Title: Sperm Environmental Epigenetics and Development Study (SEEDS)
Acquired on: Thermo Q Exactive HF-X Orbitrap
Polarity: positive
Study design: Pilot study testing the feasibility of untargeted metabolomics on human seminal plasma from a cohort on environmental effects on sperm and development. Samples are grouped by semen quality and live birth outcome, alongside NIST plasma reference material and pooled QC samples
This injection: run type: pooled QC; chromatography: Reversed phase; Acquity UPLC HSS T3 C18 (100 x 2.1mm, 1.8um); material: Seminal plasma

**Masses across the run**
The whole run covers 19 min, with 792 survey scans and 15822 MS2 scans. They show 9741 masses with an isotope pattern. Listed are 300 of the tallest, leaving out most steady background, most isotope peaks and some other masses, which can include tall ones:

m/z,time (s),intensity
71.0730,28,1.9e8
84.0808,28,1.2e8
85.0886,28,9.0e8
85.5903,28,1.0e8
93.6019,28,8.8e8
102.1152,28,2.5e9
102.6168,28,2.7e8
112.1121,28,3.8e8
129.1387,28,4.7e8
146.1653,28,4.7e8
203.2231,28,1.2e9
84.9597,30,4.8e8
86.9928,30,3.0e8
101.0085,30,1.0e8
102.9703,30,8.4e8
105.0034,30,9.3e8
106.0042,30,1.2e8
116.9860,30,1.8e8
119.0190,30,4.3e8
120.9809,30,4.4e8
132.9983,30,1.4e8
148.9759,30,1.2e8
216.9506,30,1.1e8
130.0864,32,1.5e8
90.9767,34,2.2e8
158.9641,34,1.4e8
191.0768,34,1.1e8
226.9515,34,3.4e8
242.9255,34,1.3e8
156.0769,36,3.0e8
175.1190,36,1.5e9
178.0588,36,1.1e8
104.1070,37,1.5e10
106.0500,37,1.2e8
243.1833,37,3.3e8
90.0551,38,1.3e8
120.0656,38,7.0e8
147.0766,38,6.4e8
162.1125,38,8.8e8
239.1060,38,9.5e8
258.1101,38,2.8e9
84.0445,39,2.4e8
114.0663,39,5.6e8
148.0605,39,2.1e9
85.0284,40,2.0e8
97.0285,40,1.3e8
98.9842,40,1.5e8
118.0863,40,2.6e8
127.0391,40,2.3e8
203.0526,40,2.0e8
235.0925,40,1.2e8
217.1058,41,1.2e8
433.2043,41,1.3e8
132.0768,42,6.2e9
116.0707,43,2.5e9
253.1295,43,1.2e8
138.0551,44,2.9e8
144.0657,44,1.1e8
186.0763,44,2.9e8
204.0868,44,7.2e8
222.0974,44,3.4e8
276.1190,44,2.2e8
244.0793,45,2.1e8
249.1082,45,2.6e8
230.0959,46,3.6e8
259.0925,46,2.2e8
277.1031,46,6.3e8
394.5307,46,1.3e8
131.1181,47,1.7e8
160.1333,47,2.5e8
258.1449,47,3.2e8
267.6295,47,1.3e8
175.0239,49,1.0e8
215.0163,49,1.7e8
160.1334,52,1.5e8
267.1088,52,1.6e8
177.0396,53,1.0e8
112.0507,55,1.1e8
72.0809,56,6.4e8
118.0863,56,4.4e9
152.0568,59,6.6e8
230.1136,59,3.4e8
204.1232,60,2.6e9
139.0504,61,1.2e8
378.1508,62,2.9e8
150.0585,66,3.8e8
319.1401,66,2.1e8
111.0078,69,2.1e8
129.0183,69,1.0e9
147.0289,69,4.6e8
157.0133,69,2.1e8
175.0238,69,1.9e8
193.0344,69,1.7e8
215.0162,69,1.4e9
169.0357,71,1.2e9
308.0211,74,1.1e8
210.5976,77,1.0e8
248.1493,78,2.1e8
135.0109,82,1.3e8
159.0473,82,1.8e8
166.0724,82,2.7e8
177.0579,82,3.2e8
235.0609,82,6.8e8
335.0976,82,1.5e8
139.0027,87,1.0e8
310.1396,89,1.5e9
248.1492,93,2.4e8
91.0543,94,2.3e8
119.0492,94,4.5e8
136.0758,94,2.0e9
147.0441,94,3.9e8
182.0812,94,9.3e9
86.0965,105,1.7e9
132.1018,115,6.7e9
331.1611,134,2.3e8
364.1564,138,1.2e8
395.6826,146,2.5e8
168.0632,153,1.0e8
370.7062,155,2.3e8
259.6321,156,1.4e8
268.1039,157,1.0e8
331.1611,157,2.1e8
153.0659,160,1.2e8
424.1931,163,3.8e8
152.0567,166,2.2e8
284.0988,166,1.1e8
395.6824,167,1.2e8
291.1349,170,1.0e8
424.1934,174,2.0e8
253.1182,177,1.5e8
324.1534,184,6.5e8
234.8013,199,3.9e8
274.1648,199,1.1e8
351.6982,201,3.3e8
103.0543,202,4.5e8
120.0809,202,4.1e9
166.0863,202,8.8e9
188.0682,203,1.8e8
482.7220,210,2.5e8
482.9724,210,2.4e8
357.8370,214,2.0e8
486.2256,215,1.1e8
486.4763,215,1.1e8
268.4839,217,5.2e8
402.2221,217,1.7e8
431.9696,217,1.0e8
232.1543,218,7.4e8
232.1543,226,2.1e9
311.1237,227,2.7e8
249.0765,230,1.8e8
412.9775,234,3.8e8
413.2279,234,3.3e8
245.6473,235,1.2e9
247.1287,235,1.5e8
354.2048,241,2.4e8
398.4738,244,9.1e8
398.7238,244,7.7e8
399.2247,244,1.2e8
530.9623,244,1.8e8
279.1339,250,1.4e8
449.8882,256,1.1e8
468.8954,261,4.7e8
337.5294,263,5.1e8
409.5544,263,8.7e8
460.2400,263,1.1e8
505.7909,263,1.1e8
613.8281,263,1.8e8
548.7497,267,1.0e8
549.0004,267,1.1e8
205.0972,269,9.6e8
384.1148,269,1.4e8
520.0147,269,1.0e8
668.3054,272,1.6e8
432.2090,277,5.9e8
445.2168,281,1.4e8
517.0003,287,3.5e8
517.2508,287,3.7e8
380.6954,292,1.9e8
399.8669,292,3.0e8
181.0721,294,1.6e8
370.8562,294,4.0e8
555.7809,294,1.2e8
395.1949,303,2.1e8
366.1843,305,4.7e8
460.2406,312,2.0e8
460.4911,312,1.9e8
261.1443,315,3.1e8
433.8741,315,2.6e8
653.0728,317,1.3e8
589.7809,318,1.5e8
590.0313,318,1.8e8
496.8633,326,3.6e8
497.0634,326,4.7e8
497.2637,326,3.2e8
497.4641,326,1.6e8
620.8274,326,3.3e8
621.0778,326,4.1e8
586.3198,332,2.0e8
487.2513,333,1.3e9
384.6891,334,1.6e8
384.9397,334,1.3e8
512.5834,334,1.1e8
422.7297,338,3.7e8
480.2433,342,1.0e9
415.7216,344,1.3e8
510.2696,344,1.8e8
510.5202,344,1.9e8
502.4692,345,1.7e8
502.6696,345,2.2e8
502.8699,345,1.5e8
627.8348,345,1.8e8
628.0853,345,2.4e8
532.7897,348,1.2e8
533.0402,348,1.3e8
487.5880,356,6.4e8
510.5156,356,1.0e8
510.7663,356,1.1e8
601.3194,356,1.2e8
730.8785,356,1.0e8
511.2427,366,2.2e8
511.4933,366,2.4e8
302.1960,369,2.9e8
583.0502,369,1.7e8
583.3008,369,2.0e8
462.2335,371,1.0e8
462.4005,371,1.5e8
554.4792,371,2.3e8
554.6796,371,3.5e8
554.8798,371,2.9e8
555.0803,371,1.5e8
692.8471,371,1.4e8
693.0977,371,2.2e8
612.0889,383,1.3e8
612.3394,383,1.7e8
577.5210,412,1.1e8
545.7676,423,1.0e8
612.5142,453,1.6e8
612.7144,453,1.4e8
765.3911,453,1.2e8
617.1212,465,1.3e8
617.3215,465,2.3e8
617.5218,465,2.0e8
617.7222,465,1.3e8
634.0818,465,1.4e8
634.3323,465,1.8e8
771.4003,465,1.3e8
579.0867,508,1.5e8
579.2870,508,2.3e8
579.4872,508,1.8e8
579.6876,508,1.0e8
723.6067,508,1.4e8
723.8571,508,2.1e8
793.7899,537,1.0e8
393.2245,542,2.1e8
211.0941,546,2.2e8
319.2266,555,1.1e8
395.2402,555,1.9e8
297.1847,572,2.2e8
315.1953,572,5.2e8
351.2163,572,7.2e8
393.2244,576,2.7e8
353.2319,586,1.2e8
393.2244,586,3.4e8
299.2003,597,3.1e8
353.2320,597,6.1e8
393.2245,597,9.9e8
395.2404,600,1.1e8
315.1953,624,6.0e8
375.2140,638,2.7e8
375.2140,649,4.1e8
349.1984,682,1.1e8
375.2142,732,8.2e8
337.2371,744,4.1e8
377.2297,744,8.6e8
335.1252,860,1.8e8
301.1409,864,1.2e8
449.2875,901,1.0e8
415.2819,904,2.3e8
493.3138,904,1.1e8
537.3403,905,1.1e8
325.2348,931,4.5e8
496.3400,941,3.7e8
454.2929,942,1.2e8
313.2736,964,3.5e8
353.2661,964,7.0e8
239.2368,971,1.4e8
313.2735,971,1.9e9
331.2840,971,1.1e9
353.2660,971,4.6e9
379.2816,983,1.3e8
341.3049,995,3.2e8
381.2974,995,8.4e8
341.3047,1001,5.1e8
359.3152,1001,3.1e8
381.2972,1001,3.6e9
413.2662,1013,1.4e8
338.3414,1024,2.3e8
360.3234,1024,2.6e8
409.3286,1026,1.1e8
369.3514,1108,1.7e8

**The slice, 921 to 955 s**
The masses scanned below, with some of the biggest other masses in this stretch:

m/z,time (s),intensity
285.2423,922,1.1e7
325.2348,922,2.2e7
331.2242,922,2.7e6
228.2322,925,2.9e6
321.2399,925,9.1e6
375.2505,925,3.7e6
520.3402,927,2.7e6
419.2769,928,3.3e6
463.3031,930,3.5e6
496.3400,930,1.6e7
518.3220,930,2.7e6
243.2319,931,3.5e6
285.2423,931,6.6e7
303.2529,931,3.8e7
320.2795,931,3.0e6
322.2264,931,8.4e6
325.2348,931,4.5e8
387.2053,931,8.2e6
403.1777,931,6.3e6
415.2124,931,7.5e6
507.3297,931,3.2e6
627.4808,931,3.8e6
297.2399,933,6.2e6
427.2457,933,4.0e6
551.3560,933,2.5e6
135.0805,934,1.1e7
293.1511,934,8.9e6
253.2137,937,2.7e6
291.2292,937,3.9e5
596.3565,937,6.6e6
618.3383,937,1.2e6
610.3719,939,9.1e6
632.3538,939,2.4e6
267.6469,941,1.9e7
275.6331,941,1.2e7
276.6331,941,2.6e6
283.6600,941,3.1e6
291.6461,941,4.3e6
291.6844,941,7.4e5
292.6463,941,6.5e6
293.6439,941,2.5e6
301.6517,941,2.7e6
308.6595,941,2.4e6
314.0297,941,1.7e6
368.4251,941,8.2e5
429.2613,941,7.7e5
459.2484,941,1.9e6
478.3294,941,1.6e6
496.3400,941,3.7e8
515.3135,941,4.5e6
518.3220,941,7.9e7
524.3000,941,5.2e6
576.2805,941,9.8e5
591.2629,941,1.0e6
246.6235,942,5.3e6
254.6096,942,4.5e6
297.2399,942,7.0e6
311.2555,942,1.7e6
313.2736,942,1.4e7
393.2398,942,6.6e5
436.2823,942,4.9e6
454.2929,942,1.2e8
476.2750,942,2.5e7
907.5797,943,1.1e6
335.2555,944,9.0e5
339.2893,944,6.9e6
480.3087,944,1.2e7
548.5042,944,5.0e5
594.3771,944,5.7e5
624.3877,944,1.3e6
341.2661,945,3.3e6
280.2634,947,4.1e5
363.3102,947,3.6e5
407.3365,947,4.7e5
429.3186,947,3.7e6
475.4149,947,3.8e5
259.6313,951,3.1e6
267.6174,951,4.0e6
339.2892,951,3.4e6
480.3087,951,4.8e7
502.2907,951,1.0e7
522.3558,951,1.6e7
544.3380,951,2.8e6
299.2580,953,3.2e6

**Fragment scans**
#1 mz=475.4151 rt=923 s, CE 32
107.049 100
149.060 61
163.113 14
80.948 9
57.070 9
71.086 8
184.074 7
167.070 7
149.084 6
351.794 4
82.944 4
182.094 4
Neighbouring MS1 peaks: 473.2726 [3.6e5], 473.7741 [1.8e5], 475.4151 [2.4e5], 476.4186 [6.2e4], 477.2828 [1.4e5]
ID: Likely octadecyl 3-(3-tert-butyl-4-hydroxyphenyl)propanoate, CCCCCCCCCCCCCCCCCCOC(=O)CCc1ccc(O)c(C(C)(C)C)c1 or a close isomer (C31H54O3, [M+H]+). Estimated probability 0.70.
Fragment ions:
  57.070: C4H9+
  71.086: C5H11+
  107.049: C7H7O+
  149.060: C9H9O2+
  163.113: C11H15O+
  167.070: C9H11O3+

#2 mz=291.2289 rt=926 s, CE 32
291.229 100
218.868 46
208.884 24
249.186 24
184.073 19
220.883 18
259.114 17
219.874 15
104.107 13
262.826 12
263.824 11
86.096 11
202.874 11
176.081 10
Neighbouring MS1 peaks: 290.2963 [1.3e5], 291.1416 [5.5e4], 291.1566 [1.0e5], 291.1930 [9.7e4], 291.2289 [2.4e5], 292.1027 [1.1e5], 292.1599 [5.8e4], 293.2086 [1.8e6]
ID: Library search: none. Formula: undetermined. By mass alone: 104.107 C5H14NO+, 86.096 C5H12N+. The spectrum may be mixed.

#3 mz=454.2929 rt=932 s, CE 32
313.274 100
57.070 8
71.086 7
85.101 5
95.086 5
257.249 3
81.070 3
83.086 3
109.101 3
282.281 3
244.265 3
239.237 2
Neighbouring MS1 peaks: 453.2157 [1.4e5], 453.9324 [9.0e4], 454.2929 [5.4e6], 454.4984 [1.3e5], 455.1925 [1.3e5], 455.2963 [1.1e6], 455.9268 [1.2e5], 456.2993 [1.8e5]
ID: Lipid: LPE 16:0 (C21H44NO7P, [M+H]+).
Fragment ions:
  57.070: C4H9+
  71.086: C5H11+
  85.101: C6H13+
  95.086: C7H11+
  313.274: C19H37O3+ (loss of C2H8NO4P)

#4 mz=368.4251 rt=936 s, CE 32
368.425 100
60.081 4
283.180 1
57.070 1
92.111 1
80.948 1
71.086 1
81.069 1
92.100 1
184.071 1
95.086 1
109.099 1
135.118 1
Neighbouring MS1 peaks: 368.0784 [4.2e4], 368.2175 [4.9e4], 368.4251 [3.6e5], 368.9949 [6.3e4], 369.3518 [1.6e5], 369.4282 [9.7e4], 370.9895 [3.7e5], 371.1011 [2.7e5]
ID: [M]+ of C25H54N; a weak lead is docosyl(trimethyl)azanium, CCCCCCCCCCCCCCCCCCCCCC[N+](C)(C)C or something close to it.

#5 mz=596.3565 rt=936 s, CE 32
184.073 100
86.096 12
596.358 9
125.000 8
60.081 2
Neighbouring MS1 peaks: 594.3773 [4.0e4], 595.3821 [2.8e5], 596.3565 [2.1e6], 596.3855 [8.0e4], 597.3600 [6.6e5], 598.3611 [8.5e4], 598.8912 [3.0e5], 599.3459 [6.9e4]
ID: Likely the lipid PC 20:1;O2 (C28H54NO10P, [M+H]+). Estimated probability 0.77.
Fragment ions:
  86.096: C5H12N+
  125.000: C2H6O4P+
  184.073: C5H15NO4P+
  596.358: precursor

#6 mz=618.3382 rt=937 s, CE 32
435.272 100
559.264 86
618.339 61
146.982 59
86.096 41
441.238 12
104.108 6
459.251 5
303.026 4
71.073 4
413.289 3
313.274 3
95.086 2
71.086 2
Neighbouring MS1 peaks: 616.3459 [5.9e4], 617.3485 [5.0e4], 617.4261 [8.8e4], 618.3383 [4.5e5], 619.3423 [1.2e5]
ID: Comes out with scan 5, and together they fit one molecule, C28H54NO10P, as [M+H]+ there and [M+Na]+ here. A weak lead: PC 20:1;O2, C28H54NO10P, [M+Na]+. Estimated probability 0.54.
Fragment ions:
  86.096: C5H12N+
  104.108: C5H14NO+
  146.982: C2H5NaO4P+
  435.272: C23H40NaO6+ (loss of C5H14NO4P)
  441.238: C21H39NaO6P+ (loss of C7H15NO4)
  459.251: C23H40O7P+
  559.264: C25H45NaO10P+ (loss of C3H9N)
  618.339: precursor

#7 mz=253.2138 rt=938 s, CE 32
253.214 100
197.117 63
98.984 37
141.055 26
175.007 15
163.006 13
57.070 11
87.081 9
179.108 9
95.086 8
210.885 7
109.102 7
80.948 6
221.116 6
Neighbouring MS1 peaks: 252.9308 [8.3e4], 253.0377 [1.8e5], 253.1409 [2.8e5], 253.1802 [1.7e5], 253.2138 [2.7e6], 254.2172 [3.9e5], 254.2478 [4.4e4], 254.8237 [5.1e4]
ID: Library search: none. Formula: undetermined. By mass alone: 87.081 C5H11O+, 57.070 C4H9+.

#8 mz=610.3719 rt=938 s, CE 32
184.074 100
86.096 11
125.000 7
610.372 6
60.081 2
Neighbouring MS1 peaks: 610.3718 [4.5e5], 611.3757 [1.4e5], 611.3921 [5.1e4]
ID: A weak lead: PC 21:1;O2, C29H56NO10P, [M+H]+. Estimated probability 0.97.
Fragment ions:
  86.096: C5H12N+
  125.000: C2H6O4P+
  184.074: C5H15NO4P+
  610.372: precursor

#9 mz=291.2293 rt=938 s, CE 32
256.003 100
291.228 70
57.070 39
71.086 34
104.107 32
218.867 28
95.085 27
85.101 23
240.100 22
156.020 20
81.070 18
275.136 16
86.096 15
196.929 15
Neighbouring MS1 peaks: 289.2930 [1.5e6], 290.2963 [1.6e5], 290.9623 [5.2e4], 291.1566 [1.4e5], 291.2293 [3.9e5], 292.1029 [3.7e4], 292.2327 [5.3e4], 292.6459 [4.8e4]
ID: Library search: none. Formula: undetermined. By mass alone: 104.107 C5H14NO+, 95.085 C7H11+, 86.096 C5H12N+, 85.101 C6H13+, 81.070 C6H9+, 71.086 C5H11+, 57.070 C4H9+.

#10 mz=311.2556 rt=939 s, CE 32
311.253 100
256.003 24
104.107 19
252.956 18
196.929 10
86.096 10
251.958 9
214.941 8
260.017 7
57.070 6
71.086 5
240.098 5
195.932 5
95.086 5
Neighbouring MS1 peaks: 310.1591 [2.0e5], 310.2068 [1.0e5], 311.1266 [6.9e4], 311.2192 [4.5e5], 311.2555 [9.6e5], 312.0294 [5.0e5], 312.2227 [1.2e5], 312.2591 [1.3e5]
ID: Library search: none. Formula: undetermined. By mass alone: 104.107 C5H14NO+, 95.086 C7H11+, 86.096 C5H12N+, 71.086 C5H11+, 57.070 C4H9+.

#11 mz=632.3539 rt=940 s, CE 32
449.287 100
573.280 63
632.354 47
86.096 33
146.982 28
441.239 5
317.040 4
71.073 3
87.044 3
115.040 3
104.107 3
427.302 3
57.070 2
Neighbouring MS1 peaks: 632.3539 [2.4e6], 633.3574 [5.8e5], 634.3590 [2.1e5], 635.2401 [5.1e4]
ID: Elutes with scan 8, and the two masses fit one molecule, C29H56NO10P, as [M+H]+ there and [M+Na]+ here. Level 3: C29H56NO10P | [M+Na]+ | PC 21:1;O2 or isomer. Sum composition; the individual chains are not resolved.
Fragment ions:
  86.096: C5H12N+
  87.044: C4H7O2+
  104.107: C5H14NO+
  115.040: C5H7O3+
  146.982: C2H5NaO4P+
  317.040: C10H15NaO8P+
  441.239: C21H39NaO6P+ (loss of C8H17NO4)
  449.287: C24H42NaO6+ (loss of C5H14NO4P)
  573.280: C26H47NaO10P+ (loss of C3H9N)
  632.354: precursor

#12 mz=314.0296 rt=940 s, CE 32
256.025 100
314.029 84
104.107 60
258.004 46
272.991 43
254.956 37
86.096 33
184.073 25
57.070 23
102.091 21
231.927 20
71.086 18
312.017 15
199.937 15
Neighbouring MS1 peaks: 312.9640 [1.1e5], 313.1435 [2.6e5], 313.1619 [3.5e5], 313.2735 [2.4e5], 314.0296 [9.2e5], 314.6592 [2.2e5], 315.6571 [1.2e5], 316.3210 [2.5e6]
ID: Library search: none. Formula: undetermined. Mass differences fit C3H9N to 254.956. By mass alone: 104.107 C5H14NO+, 102.091 C5H12NO+, 86.096 C5H12N+, 71.086 C5H11+, 57.070 C4H9+.

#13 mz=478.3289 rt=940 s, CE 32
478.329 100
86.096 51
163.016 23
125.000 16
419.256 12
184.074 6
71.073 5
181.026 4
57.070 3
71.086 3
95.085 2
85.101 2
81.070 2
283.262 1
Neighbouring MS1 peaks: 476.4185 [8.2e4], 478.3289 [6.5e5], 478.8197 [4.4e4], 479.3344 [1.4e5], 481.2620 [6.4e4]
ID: Likely the lipid LPC 16:0 (C24H50NO7P, [M+H-H2O]+). Estimated probability 0.82.
Fragment ions:
  57.070: C4H9+
  71.086: C5H11+
  86.096: C5H12N+
  95.085: C7H11+
  125.000: C2H6O4P+
  163.016: C5H8O4P+
  181.026: C5H10O5P+
  184.074: C5H15NO4P+
  419.256: C21H40O6P+ (loss of C3H9N)
  478.329: precursor

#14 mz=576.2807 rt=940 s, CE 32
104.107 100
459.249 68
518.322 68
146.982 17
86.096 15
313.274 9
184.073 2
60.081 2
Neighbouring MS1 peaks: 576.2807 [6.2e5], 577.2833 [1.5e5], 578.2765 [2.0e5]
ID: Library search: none. Formula: undetermined. By mass alone: 104.107 C5H14NO+, 86.096 C5H12N+.

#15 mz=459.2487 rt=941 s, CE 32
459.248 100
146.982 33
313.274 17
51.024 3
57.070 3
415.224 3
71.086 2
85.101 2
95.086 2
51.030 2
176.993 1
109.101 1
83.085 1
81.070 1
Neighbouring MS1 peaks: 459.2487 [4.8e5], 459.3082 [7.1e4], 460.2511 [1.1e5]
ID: Tentative composition C21H41NaO7P+. Estimated probability 0.59.
Structure candidates for C21H41O7P [M+Na]+, most likely first:
  CCCCCCCCCCCCCCCC(=O)OCC(O)COP1(=O)OCCO1 (in silico), p=0.12
  none of these, p=0.88
Fragment ions:
  57.070: C4H9+
  71.086: C5H11+
  85.101: C6H13+
  95.086: C7H11+
  146.982: C2H5NaO4P+
  176.993: C3H7NaO5P+
  313.274: C19H37O3+ (loss of C2H4NaO4P)
  459.248: precursor

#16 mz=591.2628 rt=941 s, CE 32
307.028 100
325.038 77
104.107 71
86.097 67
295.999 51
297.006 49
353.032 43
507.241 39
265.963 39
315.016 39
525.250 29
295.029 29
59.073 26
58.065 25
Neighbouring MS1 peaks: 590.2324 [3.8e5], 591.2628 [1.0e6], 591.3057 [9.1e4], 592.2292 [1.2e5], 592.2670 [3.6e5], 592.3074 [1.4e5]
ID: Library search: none. Formula: undetermined. By mass alone: 104.107 C5H14NO+, 86.097 C5H12N+, 58.065 C3H8N+.

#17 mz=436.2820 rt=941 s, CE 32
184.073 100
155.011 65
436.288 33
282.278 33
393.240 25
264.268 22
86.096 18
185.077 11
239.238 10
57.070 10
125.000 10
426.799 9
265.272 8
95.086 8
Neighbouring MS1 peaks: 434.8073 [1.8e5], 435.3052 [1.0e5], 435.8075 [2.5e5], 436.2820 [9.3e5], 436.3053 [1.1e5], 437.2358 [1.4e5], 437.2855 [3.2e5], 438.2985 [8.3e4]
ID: Elutes with scan 3, and together they fit one molecule, C21H44NO7P, as [M+H]+ there and [M+H-H2O]+ here. A weak lead: LPE 16:0, C21H44NO7P, [M+H-H2O]+. Estimated probability 0.64.
Fragment ions:
  57.070: C4H9+
  86.096: C5H12N+
  95.086: C7H11+
  125.000: C2H6O4P+
  155.011: C3H8O5P+
  184.073: C5H15NO4P+
  239.238: C16H31O+ (loss of C5H12NO5P)
  264.268: C18H34N+ (loss of C3H9O6P)
  393.240: C19H38O6P+ (loss of C2H5N)
  436.288: precursor

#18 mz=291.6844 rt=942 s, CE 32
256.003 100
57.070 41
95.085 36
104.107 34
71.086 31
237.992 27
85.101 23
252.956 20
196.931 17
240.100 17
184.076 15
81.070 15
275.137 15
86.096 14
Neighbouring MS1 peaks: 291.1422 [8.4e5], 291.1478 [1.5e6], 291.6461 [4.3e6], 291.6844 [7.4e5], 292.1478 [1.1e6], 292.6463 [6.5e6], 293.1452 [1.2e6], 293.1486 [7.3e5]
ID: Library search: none. Formula: undetermined. By mass alone: 86.096 C5H12N+, 85.101 C6H13+, 81.070 C6H9+, 71.086 C5H11+, 57.070 C4H9+. The spectrum may be mixed.

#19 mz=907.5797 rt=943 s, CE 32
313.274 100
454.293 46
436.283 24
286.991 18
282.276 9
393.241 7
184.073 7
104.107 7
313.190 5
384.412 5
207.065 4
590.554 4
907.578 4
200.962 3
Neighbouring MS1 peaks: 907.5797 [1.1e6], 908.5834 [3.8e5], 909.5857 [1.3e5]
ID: Ion formula C42H89N2O14P2+; adduct and structure open. Estimated probability 0.99.
Fragment ions:
  104.107: C5H14NO+
  184.073: C5H15NO4P+
  286.991: C5H8N2O10P+
  313.190: C19H25N2O2+
  313.274: C19H37O3+
  393.241: C19H38O6P+
  436.283: C21H43NO6P+
  454.293: C21H45NO7P+
  907.578: precursor

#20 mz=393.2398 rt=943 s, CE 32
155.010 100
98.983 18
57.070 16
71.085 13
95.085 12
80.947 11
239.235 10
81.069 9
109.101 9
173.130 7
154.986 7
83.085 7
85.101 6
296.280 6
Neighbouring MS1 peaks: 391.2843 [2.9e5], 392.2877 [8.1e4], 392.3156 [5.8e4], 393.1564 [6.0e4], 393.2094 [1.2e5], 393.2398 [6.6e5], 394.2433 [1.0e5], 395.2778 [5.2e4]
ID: Ion formula C19H38O6P+; adduct and structure open. Estimated probability 1.00.
Fragment ions:
  57.070: C4H9+
  71.085: C5H11+
  81.069: C6H9+
  83.085: C6H11+
  85.101: C6H13+
  95.085: C7H11+
  109.101: C8H13+
  155.010: C3H8O5P+

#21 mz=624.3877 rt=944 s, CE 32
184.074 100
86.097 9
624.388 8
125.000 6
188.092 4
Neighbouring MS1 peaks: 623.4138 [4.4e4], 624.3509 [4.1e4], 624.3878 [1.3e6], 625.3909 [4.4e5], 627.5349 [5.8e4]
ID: Ion formula C30H59NO10P+; adduct and structure open. Estimated probability 0.99.
Fragment ions:
  86.097: C5H12N+
  125.000: C2H6O4P+
  184.074: C5H15NO4P+
  624.388: precursor

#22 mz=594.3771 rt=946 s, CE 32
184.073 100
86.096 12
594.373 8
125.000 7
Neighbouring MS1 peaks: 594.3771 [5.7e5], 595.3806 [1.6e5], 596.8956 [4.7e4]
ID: Likely the lipid PC 21:1;O (C29H57NO9P, [M]+). Estimated probability 0.84.
Fragment ions:
  86.096: C5H12N+
  125.000: C2H6O4P+
  184.073: C5H15NO4P+
  594.373: precursor

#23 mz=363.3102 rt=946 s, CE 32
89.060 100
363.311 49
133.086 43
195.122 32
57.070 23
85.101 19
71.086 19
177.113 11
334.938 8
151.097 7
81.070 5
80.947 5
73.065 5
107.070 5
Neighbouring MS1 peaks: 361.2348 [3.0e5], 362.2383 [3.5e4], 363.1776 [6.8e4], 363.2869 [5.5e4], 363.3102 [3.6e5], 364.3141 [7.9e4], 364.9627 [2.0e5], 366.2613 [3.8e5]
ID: C20H42O5, [M+H]+: 3,6,9,12-Tetraoxatetracosan-1-ol or an isomer (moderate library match). CCCCCCCCCCCCOCCOCCOCCOCCO Chain, branch and double-bond positions are not determined.
Fragment ions:
  57.070: C4H9+
  71.086: C5H11+
  73.065: C4H9O+
  85.101: C6H13+
  107.070: C4H11O3+
  151.097: C6H15O4+
  195.122: C8H19O5+ (loss of C12H24)
  363.311: precursor

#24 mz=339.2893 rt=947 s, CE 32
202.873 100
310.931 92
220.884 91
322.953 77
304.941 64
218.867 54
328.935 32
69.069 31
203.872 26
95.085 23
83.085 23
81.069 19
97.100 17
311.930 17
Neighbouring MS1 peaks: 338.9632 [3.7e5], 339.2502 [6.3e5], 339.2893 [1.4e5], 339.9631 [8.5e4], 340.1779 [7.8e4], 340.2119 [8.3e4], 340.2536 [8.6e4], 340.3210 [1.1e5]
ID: Ion formula C21H39O3+; adduct and structure open. This scan alone may not settle the call. Much of the strong signal is not assigned to this ion. The spectrum may be mixed.

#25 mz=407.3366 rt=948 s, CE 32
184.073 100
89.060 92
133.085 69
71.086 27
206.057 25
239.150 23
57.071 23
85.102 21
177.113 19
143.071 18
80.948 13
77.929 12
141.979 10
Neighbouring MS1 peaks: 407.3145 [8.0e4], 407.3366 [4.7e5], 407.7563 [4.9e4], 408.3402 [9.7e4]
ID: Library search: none. Formula: undetermined. By mass alone: 89.060 C4H9O2+, 85.102 C6H13+, 71.086 C5H11+, 57.071 C4H9+.

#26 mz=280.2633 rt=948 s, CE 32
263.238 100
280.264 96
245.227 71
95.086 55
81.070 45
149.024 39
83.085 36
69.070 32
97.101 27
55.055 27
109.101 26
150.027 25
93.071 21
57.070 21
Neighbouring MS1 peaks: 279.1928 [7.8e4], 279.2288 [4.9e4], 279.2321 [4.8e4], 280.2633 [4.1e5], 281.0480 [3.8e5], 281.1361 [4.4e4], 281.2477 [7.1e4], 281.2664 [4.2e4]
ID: Ion formula C18H34NO+; adduct and structure open. Estimated probability 1.00. Likely class: Fatty Acyls.
Fragment ions:
  55.055: C4H7+
  57.070: C4H9+
  69.070: C5H9+
  81.070: C6H9+ (loss of C12H25NO)
  83.085: C6H11+ (loss of C12H23NO)
  93.071: C7H9+ (loss of C11H25NO)
  95.086: C7H11+ (loss of C11H23NO)
  97.101: C7H13+ (loss of C11H21NO)
  109.101: C8H13+ (loss of C10H21NO)
  245.227: C18H29+ (loss of H2O + NH3)
  263.238: C18H31O+ (loss of NH3)
  280.264: precursor

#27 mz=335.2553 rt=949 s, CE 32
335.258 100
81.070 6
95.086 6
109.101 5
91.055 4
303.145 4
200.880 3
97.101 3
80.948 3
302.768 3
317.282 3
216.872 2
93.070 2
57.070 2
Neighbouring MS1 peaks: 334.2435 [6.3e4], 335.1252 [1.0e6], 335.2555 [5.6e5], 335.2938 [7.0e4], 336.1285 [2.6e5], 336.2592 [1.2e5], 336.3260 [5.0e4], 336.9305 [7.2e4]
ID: Tentative composition C19H36NaO3+. Another ion of the same compound would help confirm this. Estimated probability 0.81. The spectrum may be mixed.
Fragment ions:
  57.070: C4H9+
  81.070: C6H9+
  91.055: C7H7+
  93.070: C7H9+
  95.086: C7H11+
  97.101: C7H13+
  109.101: C8H13+
  335.258: precursor

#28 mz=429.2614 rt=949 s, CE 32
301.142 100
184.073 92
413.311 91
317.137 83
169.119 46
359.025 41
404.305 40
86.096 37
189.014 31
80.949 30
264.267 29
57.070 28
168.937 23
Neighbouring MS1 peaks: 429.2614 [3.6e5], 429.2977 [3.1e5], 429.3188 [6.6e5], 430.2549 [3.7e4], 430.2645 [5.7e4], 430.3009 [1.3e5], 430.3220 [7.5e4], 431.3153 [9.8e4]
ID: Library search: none. Formula: undetermined. By mass alone: 86.096 C5H12N+, 57.070 C4H9+. The spectrum may be mixed.

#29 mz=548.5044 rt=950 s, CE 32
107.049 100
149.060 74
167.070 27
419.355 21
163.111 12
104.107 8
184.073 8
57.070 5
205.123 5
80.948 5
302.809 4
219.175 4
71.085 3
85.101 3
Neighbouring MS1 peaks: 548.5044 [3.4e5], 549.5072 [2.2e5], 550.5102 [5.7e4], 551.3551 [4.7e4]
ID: Likely Irganox 1076, CCCCCCCCCCCCCCCCCCOC(=O)CCc1cc(C(C)(C)C)c(O)c(C(C)(C)C)c1 or a close isomer (C35H62O3, [M+NH4]+). Estimated probability 0.82.
Fragment ions:
  57.070: C4H9+
  107.049: C7H7O+
  149.060: C9H9O2+
  163.111: C11H15O+
  167.070: C9H11O3+
  205.123: C13H17O2+

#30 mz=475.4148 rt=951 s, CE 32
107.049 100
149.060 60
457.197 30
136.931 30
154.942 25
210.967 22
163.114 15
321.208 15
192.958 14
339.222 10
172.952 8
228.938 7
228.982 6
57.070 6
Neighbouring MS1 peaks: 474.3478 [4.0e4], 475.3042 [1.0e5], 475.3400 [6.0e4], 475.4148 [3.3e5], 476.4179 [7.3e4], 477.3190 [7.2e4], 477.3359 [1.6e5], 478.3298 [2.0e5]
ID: Tentative composition C31H55O3+. This scan alone may not settle the call. Estimated probability 0.77.
Structure candidates for C31H54O3 [M+H]+, most likely first:
  octadecyl 3-(3-tert-butyl-4-hydroxyphenyl)propanoate, CCCCCCCCCCCCCCCCCCOC(=O)CCc1ccc(O)c(C(C)(C)C)c1, p=0.16
  CCCCCCCCCCCCCCCCCCCCCCOC(=O)CCc1ccc(O)cc1 (in silico), p=0.03
  none of these, p=0.81
Fragment ions:
  57.070: C4H9+
  107.049: C7H7O+
  149.060: C9H9O2+

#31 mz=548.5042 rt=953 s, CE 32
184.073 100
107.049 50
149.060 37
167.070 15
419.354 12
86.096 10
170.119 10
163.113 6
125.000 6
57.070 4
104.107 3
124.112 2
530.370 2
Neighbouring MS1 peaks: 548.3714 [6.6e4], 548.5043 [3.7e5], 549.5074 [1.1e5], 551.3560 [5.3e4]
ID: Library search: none. Formula: undetermined. By mass alone: 107.049 C7H7O+, 86.096 C5H12N+.

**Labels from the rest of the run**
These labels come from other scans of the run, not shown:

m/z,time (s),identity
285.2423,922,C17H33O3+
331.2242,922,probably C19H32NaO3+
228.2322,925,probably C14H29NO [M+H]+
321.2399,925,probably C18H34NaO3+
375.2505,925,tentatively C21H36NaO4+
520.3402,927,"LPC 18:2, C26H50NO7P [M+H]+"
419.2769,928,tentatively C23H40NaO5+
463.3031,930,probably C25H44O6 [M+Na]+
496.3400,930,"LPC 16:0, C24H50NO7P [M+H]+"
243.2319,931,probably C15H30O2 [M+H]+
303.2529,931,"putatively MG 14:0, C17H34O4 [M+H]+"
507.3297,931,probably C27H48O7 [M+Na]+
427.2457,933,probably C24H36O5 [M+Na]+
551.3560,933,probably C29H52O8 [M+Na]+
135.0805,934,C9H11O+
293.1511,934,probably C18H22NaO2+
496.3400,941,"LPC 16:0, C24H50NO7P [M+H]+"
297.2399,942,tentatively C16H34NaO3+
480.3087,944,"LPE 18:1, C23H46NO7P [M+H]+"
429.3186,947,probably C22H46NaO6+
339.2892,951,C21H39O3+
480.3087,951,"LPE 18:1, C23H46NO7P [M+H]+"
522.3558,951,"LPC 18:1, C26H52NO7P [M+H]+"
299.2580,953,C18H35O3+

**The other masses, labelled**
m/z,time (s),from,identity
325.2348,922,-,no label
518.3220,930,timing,probably [M+Na]+ of the molecule that gives 496.3400 (LPC 16:0)
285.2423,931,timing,probably [M+H-H2O]+ of the molecule that gives 303.2529 (putatively MG 14:0)
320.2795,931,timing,probably [M+NH4]+ of the molecule that gives 303.2529 (putatively MG 14:0)
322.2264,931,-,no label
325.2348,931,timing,probably [M+Na]+ of the molecule that gives 303.2529 (putatively MG 14:0)
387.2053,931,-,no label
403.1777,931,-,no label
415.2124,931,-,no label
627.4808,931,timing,probably [2M+Na]+ of the molecule that gives 303.2529 (putatively MG 14:0)
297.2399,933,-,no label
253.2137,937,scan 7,no label
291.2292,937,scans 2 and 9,no label
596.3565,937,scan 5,"likely PC 20:1;O2, C28H54NO10P [M+H]+"
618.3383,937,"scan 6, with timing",probably [M+Na]+ of the molecule that gives 596.3565 (likely PC 20:1;O2)
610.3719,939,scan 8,"tentatively PC 21:1;O2, C29H56NO10P [M+H]+"
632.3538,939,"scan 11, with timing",probably [M+Na]+ of the molecule that gives 610.3719 (tentatively PC 21:1;O2)
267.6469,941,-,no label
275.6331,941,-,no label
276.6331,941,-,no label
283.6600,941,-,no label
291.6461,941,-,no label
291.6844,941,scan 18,no label
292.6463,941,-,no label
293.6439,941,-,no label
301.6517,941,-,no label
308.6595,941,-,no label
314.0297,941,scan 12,no label
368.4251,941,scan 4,"tentatively docosyl(trimethyl)azanium or an isomer, C25H54N [M]+, usually a lab contaminant"
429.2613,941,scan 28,no label
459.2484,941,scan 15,tentatively C21H41NaO7P+
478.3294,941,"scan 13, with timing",probably [M+H-H2O]+ of the molecule that gives 496.3400 (LPC 16:0)
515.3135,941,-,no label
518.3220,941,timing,probably [M+Na]+ of the molecule that gives 496.3400 (LPC 16:0)
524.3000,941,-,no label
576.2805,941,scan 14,no label
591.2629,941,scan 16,no label
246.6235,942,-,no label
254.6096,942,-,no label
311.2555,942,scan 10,no label
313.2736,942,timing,probably an in-source fragment of the molecule that gives 454.2929 (LPE 16:0)
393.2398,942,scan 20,C19H38O6P+
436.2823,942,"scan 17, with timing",probably [M+H-H2O]+ of the molecule that gives 454.2929 (LPE 16:0)
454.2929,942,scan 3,"LPE 16:0, C21H44NO7P [M+H]+"
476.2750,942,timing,probably [M+Na]+ of the molecule that gives 454.2929 (LPE 16:0)
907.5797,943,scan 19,C42H89N2O14P2+
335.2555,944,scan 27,tentatively C19H36NaO3+ (the spectrum may be mixed)
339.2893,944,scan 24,probably C21H39O3+ (the spectrum may be mixed)
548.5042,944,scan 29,"likely Irganox 1076 or an isomer, C35H62O3 [M+NH4]+, usually a lab contaminant"
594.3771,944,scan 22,"likely PC 21:1;O, C29H57NO9P [M]+"
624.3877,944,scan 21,C30H59NO10P+
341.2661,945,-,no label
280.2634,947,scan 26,C18H34NO+
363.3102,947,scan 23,"tentatively 3,6,9,12-Tetraoxatetracosan-1-ol or an isomer, C20H42O5 [M+H]+, usually a lab contaminant"
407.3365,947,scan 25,no label
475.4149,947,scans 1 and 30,"likely octadecyl 3-(3-tert-butyl-4-hydroxyphenyl)propanoate or an isomer, C31H54O3 [M+H]+, usually a lab contaminant"
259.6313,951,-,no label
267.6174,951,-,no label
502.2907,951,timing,probably [M+Na]+ of the molecule that gives 480.3087 (LPE 18:1)
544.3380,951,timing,probably [M+Na]+ of the molecule that gives 522.3558 (LPC 18:1)

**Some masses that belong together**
- At 930 s, 2 masses probably come from one molecule, LPC 16:0 (C24H50NO7P): 496.3400 [M+H]+ and 518.3220 [M+Na]+.
- At 931 s, 5 masses probably come from one molecule, putatively MG 14:0 (C17H34O4): 303.2529 [M+H]+, 325.2348 [M+Na]+, 320.2795 [M+NH4]+, 285.2423 [M+H-H2O]+ and 627.4808 [2M+Na]+.
- At 937 s, 2 masses probably come from one molecule, likely PC 20:1;O2 (C28H54NO10P): 596.3565 [M+H]+ and 618.3383 [M+Na]+.
- At 939 s, 2 masses probably come from one molecule, tentatively PC 21:1;O2 (C29H56NO10P): 610.3719 [M+H]+ and 632.3538 [M+Na]+.
- At 941 s, 3 masses probably come from one molecule, LPC 16:0 (C24H50NO7P): 496.3400 [M+H]+, 518.3220 [M+Na]+ and 478.3294 [M+H-H2O]+.
- At 942 s, 4 masses probably come from one molecule, LPE 16:0 (C21H44NO7P): 454.2929 [M+H]+, 476.2750 [M+Na]+, 436.2823 [M+H-H2O]+ and 313.2736 fragment.
- At 951 s, 2 masses probably come from one molecule, LPE 18:1 (C23H46NO7P): 480.3087 [M+H]+ and 502.2907 [M+Na]+.
- At 951 s, 2 masses probably come from one molecule, LPC 18:1 (C26H52NO7P): 522.3558 [M+H]+ and 544.3380 [M+Na]+.